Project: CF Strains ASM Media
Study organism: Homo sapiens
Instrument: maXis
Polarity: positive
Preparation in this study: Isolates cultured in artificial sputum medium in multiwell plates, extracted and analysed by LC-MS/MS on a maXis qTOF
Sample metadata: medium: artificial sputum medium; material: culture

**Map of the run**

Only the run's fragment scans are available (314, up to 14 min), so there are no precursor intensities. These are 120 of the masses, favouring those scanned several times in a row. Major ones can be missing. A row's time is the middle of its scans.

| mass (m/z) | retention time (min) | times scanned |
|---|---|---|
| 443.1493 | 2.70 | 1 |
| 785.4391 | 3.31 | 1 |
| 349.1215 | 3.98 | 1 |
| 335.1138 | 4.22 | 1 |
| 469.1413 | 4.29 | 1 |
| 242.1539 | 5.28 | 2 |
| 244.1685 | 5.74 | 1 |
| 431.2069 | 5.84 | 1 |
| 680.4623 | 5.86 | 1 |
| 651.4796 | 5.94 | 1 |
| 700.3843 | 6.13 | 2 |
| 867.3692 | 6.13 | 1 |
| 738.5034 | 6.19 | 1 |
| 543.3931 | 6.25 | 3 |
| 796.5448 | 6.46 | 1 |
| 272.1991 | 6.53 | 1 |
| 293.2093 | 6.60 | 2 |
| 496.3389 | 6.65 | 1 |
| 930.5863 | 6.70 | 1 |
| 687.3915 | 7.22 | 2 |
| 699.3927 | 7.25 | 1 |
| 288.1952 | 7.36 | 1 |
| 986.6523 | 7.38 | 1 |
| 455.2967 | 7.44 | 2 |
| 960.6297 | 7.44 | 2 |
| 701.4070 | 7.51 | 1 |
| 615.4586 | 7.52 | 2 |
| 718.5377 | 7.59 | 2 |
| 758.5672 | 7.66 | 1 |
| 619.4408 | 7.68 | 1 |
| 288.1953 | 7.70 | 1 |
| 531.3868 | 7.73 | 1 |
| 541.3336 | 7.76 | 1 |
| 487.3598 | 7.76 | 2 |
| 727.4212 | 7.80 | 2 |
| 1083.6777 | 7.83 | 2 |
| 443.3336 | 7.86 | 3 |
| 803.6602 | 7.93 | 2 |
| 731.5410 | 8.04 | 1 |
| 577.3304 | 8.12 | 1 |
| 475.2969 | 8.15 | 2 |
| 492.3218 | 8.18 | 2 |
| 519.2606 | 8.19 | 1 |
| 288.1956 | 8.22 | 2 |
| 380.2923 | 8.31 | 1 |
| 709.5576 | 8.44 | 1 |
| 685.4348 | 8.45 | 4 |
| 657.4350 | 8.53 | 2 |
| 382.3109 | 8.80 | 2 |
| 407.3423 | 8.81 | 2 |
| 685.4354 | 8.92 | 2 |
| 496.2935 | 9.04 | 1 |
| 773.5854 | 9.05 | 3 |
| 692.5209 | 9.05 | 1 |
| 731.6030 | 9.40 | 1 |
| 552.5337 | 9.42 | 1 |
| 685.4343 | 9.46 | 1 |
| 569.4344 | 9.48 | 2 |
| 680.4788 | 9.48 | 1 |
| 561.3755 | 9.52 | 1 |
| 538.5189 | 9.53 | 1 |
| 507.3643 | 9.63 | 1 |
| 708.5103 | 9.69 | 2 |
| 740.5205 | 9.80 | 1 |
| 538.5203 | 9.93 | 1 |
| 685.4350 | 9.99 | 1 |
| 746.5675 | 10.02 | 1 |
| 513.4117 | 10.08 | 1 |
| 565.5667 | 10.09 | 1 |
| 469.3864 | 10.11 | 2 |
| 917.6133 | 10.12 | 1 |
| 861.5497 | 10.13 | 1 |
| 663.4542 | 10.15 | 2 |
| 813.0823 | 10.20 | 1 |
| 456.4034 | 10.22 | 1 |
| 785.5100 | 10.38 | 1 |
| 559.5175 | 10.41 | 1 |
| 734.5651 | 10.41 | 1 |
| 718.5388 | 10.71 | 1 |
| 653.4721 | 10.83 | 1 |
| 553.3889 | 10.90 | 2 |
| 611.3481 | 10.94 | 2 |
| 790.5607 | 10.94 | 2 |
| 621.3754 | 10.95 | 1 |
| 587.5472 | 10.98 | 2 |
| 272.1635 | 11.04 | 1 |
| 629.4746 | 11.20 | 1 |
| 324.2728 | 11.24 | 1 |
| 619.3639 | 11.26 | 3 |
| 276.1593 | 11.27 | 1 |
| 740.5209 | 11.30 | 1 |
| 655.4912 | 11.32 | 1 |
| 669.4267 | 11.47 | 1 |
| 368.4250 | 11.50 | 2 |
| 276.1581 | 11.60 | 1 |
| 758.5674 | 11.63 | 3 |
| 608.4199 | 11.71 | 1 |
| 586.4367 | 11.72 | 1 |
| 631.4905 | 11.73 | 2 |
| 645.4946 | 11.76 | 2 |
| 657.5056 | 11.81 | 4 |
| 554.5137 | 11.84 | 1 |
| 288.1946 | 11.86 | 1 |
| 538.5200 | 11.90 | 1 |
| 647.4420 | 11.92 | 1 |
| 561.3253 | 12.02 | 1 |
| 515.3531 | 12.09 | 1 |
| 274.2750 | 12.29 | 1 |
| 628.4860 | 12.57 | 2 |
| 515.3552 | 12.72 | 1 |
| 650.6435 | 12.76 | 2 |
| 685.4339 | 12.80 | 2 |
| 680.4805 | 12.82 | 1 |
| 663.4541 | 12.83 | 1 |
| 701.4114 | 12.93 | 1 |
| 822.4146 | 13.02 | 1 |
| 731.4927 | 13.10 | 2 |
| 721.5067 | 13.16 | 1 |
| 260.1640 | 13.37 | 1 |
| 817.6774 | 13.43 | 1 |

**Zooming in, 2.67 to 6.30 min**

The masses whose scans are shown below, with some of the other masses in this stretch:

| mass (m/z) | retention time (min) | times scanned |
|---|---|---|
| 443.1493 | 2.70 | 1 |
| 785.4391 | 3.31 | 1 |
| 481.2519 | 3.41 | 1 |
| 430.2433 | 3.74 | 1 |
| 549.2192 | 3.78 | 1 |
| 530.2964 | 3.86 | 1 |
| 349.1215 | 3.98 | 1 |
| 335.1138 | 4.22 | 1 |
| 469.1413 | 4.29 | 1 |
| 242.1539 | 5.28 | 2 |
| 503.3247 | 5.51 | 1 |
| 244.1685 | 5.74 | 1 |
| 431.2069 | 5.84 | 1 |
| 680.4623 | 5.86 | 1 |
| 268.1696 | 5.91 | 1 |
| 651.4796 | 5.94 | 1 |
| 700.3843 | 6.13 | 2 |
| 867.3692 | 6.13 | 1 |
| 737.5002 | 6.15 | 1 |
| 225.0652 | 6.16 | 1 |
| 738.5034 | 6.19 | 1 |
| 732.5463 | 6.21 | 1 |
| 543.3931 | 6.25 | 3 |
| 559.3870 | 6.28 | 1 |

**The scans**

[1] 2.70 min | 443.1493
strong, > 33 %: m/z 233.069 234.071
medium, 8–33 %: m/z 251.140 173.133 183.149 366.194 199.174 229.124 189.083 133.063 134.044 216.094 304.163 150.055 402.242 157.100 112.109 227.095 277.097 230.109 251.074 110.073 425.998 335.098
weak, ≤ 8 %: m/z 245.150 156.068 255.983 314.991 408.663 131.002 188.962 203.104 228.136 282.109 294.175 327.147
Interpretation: Tentative composition C26H20N4NaO2+. Another ion of the same compound would help confirm this.

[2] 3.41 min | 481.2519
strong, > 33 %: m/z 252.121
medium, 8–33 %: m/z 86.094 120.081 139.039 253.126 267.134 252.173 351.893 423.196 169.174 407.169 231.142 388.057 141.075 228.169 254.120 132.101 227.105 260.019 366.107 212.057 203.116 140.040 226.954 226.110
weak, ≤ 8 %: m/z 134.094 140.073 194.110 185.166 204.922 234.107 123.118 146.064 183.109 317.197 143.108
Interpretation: Small ions: 143.108 C8H15O2+, 123.118 C9H15+, 120.081 C8H10N+. Possible markers: 120.081 (phenylalanine immonium). No confident formula. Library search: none.

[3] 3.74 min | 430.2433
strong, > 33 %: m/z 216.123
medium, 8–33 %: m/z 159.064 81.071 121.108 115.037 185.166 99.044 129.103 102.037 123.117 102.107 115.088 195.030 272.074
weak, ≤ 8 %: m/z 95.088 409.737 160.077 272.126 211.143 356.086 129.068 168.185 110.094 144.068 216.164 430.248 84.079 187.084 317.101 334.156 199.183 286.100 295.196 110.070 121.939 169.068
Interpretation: Tentative composition C21H36NO8+. Confidence 0.58.
Annotated peaks: m/z 81.071 C6H9+; m/z 99.044 C5H7O2+; m/z 123.117 C9H15+; m/z 159.064 C7H11O4+; m/z 160.077 C10H10NO+; m/z 195.030 C9H7O5+; m/z 216.123 C10H18NO4+; m/z 430.248 C21H36NO8+ (precursor)

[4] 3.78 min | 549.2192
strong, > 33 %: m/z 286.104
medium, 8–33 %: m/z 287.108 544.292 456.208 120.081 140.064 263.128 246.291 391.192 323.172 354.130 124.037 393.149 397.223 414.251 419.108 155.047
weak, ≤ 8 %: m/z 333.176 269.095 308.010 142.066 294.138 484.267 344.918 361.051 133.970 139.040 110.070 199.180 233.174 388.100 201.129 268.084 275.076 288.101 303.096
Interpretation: Small ions: 142.066 C10H8N+, 120.081 C8H10N+. No confident formula. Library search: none.

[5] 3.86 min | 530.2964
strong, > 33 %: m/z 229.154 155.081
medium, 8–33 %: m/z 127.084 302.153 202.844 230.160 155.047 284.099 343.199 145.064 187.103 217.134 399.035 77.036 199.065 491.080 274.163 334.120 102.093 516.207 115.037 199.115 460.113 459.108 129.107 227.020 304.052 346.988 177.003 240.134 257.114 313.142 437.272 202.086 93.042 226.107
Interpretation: Tentative composition C27H40N5O6+. A better scan would help confirm this. Confidence 0.78.
Annotated peaks: m/z 145.064 C10H9O+; m/z 155.081 C7H11N2O2+; m/z 202.086 C12H12NO2+; m/z 217.134 C13H17N2O+; m/z 229.154 C11H21N2O3+; m/z 230.160 C9H20N5O2+; m/z 240.134 C11H18N3O3+; m/z 257.114 C11H17N2O5+; m/z 284.099 C10H14N5O5+
Candidates for C27H39N5O6 [M+H]+, with the chance of each: CCC(C)C(NC(=O)C1CCCN1C(=O)C(Cc1ccccc1)NC(=O)C1CCCN1C(=O)CN)C(=O)O, p=13%; CC(C)CC(NC(=O)C1CCCN1C(=O)C(Cc1ccccc1)NC(=O)C1CCCN1C(=O)CN)C(=O)O, p=8%; CC=C(NC(=O)C(C)N)C(=O)NC(Cc1ccccc1)C(=O)N1CCCC1C(=O)NC(CC(C)C)C(=O)O (in silico), p=3%; not listed, p=76%

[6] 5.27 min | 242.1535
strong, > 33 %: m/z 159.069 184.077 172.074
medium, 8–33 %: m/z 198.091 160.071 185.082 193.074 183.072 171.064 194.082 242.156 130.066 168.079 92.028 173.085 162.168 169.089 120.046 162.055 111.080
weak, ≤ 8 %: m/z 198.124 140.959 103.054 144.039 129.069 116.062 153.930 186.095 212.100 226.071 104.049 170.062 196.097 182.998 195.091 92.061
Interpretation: Tentative formulas, best first: C16H20NO+, score 0.93. Top candidate: [M+H]+ of C16H19NO. If C16H20NO+: fragments: 198.091 C13H12NO+, 184.077 C12H10NO+, 172.074 C11H10NO+, 170.062 C11H8NO+, 130.066 C9H8N+, 129.069 C10H9+, 111.080 C7H11O+, 104.049 C7H6N+, 103.054 C8H7+. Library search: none.

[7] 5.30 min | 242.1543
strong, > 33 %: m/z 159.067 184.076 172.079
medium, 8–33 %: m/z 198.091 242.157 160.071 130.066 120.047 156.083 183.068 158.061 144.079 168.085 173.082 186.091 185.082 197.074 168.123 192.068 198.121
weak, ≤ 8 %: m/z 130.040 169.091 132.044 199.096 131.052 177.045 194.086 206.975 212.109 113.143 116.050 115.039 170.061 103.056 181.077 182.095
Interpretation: Small ions: 130.066 C9H8N+, 116.050 C8H6N+. Possible markers: 130.066 (indole methylene). No confident formula. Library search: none.

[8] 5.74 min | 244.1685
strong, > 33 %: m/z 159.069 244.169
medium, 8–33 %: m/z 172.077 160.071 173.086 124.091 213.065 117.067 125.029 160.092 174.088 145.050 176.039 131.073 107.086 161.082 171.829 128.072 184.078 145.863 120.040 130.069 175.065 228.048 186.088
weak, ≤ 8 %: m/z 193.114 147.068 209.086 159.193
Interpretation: C16H22NO+; most likely C16H21NO as [M+H]+. No structure assigned. Some main peaks are unassigned, so the spectrum may be mixed.

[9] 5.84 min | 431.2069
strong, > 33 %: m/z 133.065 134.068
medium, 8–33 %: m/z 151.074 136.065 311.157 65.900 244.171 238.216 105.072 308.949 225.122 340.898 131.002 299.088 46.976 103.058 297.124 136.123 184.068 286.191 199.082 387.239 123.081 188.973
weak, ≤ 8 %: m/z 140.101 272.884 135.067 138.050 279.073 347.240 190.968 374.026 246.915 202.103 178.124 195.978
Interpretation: Ion formula C24H31O7+; adduct and structure open. A better scan would help confirm this. Some main peaks are unassigned, so the spectrum may be mixed.

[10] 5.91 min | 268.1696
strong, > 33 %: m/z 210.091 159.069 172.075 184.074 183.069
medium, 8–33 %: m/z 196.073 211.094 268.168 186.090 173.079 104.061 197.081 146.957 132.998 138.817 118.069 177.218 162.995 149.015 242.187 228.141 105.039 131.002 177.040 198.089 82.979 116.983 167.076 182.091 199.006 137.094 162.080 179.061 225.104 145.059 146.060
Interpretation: Tentative formulas, best first: C18H22NO+, score 0.90. Top candidate: [M+H]+ of C18H21NO. If C18H22NO+: peaks explained: 210.091 C14H12NO+, 172.075 C11H10NO+, 146.060 C9H8NO+. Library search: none.

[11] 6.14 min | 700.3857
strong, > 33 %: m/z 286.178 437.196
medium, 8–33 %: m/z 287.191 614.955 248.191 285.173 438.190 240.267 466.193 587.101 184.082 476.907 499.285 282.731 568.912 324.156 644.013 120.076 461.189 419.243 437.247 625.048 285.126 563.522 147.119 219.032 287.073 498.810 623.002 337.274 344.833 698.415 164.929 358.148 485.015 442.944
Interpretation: No confident formula. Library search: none.

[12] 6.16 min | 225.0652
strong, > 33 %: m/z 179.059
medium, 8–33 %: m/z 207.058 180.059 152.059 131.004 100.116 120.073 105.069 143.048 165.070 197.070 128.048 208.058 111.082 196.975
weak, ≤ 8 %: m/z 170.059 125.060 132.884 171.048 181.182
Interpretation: Likely phenazine-1-carboxylic acid, O=C(O)c1cccc2nc3ccccc3nc12 (C13H8N2O2, [M+H]+). Confidence 0.84. Likely class: Diazanaphthalenes.
Annotated peaks: m/z 143.048 C10H7O+ (C3H2N2O lost); m/z 170.059 C11H8NO+ (C2HNO lost); m/z 179.059 C12H7N2+ (CH2O2 lost); m/z 197.070 C12H9N2O+ (CO lost)
Candidates for C13H8N2O2 [M+H]+, with the chance of each: phenazine-1-carboxylic acid, O=C(O)c1cccc2nc3ccccc3nc12, p=84%; not listed, p=16%

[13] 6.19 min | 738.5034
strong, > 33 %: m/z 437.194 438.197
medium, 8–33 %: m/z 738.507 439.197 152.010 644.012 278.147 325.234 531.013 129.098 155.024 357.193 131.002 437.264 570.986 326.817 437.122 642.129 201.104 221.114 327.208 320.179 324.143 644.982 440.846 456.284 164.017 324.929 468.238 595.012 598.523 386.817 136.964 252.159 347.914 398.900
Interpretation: Tentative composition C41H73NO8P+. A better scan would help confirm this.

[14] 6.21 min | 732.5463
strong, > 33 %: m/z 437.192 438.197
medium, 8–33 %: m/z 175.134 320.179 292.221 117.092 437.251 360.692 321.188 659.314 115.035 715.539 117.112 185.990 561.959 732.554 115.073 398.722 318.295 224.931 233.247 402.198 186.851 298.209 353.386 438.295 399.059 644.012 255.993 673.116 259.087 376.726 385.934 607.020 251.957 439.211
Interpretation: Small ions: 117.112 C4H13N4+, 117.092 C6H13O2+. No confident formula. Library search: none.

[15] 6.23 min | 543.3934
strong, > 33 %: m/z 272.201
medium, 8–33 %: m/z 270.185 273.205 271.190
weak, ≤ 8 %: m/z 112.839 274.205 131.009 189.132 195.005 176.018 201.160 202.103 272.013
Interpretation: Tentative composition C36H51N2O2+. A better scan would help confirm this. Confidence 0.83.
Annotated peaks: m/z 270.185 C18H24NO+; m/z 272.201 C18H26NO+

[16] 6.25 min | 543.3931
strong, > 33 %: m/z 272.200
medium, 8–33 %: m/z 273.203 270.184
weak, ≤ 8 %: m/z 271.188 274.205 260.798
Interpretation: Tentative composition C36H51N2O2+. Confidence 0.85.
Annotated peaks: m/z 270.184 C18H24NO+; m/z 272.200 C18H26NO+

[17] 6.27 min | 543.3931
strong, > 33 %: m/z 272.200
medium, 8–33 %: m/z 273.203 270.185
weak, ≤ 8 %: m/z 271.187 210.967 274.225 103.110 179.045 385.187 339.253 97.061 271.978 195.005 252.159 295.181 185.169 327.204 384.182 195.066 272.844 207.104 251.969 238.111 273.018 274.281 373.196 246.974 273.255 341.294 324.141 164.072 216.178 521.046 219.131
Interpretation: Tentative composition C36H51N2O2+. A better scan would help confirm this. Confidence 0.83.
Annotated peaks: m/z 270.185 C18H24NO+; m/z 272.200 C18H26NO+

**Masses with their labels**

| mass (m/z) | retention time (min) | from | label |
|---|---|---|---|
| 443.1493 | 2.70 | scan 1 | tentatively C26H20N4NaO2+ |
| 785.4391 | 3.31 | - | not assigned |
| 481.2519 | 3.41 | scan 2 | not assigned |
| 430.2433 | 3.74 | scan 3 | tentatively C21H36NO8+ |
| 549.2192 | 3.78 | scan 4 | not assigned |
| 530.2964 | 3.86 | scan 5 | tentatively C27H40N5O6+ |
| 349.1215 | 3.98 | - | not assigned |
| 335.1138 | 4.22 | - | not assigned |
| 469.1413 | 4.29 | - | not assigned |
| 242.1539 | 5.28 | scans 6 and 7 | not assigned |
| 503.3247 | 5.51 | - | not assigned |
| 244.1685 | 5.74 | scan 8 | probably C16H21NO [M+H]+ (the spectrum may be mixed) |
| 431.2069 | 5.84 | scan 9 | probably C24H31O7+ (the spectrum may be mixed) |
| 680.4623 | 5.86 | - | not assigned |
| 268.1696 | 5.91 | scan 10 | not assigned |
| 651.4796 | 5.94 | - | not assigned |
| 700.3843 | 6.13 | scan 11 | not assigned |
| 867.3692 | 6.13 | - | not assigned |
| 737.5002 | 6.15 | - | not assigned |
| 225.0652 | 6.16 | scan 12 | likely phenazine-1-carboxylic acid, C13H8N2O2 [M+H]+ |
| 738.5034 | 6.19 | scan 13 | tentatively C41H73NO8P+ |
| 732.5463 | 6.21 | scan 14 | not assigned |
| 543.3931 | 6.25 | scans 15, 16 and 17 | tentatively C36H51N2O2+ |
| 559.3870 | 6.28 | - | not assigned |